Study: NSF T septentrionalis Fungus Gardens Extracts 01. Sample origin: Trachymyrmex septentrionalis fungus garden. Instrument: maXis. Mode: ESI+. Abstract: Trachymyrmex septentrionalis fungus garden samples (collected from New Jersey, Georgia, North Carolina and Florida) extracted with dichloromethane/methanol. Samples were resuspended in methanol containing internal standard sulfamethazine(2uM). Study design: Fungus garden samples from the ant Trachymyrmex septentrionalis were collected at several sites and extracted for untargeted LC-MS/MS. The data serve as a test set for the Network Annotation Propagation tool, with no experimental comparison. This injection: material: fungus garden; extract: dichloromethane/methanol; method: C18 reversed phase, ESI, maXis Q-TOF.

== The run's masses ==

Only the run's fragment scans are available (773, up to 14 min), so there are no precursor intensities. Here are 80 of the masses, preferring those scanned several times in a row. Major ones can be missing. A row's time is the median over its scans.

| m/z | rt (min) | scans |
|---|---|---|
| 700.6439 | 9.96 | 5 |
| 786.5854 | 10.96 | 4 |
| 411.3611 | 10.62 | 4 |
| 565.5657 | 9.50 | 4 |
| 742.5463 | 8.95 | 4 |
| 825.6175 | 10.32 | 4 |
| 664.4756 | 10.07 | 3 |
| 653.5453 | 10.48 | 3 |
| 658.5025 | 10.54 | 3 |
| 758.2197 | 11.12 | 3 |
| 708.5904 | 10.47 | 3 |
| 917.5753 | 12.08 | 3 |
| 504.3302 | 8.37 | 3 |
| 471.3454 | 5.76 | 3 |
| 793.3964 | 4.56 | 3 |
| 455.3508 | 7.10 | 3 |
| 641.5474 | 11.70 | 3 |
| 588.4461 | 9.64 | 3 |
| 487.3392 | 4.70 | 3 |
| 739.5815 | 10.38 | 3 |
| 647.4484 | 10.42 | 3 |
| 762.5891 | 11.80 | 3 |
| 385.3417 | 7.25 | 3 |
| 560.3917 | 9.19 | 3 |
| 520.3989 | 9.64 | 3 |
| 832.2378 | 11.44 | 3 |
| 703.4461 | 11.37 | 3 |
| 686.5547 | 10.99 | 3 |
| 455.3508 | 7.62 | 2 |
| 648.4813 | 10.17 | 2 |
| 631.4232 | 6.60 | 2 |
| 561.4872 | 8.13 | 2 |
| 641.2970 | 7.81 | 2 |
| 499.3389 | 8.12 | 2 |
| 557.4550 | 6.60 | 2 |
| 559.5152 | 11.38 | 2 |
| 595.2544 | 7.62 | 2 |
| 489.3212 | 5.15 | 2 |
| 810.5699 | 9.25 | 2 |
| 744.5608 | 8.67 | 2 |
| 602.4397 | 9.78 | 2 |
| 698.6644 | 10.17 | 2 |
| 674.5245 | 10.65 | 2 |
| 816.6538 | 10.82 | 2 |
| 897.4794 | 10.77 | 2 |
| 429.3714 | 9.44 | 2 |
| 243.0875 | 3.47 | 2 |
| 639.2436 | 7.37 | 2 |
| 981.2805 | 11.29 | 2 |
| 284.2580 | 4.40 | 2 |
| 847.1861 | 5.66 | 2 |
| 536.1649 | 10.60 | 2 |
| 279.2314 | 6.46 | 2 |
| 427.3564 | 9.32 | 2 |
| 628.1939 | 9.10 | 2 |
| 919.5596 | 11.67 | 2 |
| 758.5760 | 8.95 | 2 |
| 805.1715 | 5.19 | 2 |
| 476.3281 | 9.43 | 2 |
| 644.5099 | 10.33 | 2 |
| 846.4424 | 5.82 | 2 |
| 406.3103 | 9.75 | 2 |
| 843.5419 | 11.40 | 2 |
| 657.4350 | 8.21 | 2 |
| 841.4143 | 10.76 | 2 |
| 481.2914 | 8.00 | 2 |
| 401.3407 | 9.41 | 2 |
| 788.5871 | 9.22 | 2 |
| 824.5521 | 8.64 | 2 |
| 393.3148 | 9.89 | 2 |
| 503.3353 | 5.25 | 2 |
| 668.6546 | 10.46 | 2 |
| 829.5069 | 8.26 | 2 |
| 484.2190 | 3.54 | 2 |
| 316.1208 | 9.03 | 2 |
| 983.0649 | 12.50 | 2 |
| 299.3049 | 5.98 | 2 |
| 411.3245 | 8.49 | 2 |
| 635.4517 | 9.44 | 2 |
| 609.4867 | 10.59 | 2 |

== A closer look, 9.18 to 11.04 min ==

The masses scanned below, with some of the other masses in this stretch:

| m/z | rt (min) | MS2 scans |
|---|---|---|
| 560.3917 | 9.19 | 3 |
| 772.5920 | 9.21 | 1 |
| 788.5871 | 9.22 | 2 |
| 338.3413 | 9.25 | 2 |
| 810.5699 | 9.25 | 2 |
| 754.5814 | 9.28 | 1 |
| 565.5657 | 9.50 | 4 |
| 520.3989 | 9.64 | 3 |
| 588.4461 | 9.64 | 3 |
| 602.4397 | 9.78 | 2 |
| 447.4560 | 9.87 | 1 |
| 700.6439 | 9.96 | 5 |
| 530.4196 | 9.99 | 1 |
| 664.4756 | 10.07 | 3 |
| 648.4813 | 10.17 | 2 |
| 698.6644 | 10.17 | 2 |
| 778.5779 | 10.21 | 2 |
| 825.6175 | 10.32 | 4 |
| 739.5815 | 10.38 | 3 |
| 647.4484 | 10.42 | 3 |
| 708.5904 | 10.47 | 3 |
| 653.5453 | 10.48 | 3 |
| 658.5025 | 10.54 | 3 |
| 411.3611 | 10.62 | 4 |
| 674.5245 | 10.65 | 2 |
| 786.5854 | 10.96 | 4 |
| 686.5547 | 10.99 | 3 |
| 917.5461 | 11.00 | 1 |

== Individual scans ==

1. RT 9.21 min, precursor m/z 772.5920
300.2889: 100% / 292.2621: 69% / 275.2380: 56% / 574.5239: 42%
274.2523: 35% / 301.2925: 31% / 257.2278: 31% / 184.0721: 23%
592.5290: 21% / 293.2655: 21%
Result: Likely the lipid HexCer 37:2;O4 (C43H81NO10, [M+H]+). (p = 0.82).
Peaks:
m/z 592.5290 C37H70NO4+ loss of C6H12O6
m/z 300.2889 C18H38NO2+
m/z 292.2621 C19H34NO+
m/z 275.2380 C19H31O+
m/z 274.2523 C19H32N+

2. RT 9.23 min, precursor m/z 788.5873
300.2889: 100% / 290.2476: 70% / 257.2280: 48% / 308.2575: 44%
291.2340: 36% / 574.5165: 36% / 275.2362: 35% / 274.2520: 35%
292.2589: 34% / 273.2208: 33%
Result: A weak lead: HexCer 37:2;O5, C43H81NO11, [M+H]+. (p = 0.54).
Peaks:
m/z 308.2575 C19H34NO2+
m/z 300.2889 C18H38NO2+
m/z 290.2476 C19H32NO+
m/z 275.2362 C19H31O+
m/z 274.2520 C19H32N+
m/z 273.2208 C19H29O+

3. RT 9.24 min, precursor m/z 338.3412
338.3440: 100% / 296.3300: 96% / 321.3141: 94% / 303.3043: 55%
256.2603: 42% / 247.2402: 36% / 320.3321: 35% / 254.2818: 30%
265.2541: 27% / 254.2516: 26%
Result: Ranked ion formulas (unconfirmed): C22H44NO+, score 0.94. If right, neutral C22H43NO, [M+H]+. Assuming C22H44NO+: peaks explained: 321.3141 C22H41O+, 320.3321 C22H42N+, 303.3043 C22H39+, 296.3300 C20H42N+. Neutral losses: NH3 to 321.3141, H2O + NH3 to 303.3043, C2H2O to 296.3300.

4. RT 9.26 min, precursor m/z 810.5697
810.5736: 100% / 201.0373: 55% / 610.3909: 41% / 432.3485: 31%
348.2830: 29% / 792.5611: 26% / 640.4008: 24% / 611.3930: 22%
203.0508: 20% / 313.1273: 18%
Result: Comes out with scan 2, and together they fit one molecule, C43H81NO11, as [M+H]+ there and [M+Na]+ here. A weak lead: HexCer 37:2;O5, C43H81NO11, [M+Na]+. This ion alone may not settle the call. (p = 0.50).
Peaks:
m/z 810.5736 C43H81NNaO11+ precursor
m/z 792.5611 C43H79NNaO10+ loss of H2O
m/z 640.4008 C32H59NNaO10+ loss of C11H22O
m/z 610.3909 C31H57NNaO9+
m/z 432.3485 C27H46NO3+
m/z 313.1273 C15H21O7+
m/z 201.0373 C6H10NaO6+

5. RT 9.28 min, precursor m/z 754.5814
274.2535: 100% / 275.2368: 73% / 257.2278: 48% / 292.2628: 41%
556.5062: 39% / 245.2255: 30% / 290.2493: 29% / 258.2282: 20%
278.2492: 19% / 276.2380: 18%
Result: Comes out with scan 1, and the two masses fit one molecule, C43H81NO10, as [M+H]+ there and [M+H-H2O]+ here. Without that clue: A weak lead: HexCer 37:3;O3, C43H79NO9, [M+H]+. This scan alone may not settle the call. (p = 0.69).
Peaks:
m/z 292.2628 C19H34NO+
m/z 275.2368 C19H31O+
m/z 274.2535 C19H32N+
m/z 245.2255 C18H29+

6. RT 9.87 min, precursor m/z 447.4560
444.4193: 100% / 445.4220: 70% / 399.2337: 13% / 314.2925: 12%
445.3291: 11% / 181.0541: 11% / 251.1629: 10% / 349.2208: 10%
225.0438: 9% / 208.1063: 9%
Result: Best ion formula, uncertain: C31H59O+. This ion alone may not settle the call. Much of the strong signal is not assigned to this ion.

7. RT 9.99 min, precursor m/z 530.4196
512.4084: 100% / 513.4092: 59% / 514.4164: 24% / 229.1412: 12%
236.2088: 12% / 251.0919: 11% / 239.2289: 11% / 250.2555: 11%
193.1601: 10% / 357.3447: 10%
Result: Best ion formula, uncertain: C33H56NO4+.

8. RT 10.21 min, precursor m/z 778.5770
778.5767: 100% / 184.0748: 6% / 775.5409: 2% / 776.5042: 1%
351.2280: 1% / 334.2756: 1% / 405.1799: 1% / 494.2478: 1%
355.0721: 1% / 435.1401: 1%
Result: Best ion formula, uncertain: C45H81NO7P+. This scan alone may not settle the call.

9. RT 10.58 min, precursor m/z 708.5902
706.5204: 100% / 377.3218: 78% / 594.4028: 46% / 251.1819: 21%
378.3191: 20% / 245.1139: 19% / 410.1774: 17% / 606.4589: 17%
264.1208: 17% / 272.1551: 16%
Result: Best ion formula, uncertain: C46H78NO4+. This scan alone may not settle the call.

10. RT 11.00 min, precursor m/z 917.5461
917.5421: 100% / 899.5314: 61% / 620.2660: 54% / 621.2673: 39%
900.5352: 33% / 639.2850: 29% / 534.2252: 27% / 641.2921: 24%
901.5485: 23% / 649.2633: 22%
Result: Best ion formula, uncertain: C47H81O17+.

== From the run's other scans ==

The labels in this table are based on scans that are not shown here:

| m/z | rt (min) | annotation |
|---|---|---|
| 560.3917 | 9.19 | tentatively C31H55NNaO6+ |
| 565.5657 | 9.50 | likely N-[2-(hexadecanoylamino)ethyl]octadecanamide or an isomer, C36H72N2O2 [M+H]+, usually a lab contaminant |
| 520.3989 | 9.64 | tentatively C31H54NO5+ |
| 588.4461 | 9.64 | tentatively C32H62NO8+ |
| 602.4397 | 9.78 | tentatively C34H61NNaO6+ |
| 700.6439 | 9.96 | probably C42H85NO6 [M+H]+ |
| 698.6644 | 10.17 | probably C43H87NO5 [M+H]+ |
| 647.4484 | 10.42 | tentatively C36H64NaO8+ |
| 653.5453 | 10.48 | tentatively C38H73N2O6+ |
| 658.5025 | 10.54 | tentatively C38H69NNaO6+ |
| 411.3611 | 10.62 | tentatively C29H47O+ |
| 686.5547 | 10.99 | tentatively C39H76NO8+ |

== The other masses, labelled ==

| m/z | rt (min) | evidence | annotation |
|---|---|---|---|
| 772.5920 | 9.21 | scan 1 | likely HexCer 37:2;O4, C43H81NO10 [M+H]+ |
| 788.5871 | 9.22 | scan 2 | tentatively HexCer 37:2;O5, C43H81NO11 [M+H]+ |
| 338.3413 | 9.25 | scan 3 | unlabelled |
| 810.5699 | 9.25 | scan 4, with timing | probably [M+Na]+ of the molecule that gives 788.5871 (tentatively HexCer 37:2;O5) |
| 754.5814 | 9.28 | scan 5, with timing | tentatively HexCer 37:3;O3, C43H79NO9 [M+H]+, though it may just be [M+H-H2O]+ of the molecule that gives 772.5920 (likely HexCer 37:2;O4) |
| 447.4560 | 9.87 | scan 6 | tentatively C31H59O+ (the spectrum may be mixed) |
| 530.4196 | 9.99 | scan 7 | tentatively C33H56NO4+ |
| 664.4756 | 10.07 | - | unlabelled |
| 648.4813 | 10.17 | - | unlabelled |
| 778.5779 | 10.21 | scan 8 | tentatively C45H81NO7P+ |
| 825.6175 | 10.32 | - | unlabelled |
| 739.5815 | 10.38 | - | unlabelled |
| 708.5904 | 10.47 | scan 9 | tentatively C46H78NO4+ |
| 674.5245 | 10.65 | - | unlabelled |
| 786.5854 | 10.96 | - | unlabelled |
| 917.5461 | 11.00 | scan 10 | tentatively C47H81O17+ |

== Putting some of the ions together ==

- At 9.22 min, 2 masses probably come from one molecule, tentatively HexCer 37:2;O5 (C43H81NO11): 788.5871 [M+H]+ and 810.5699 [M+Na]+.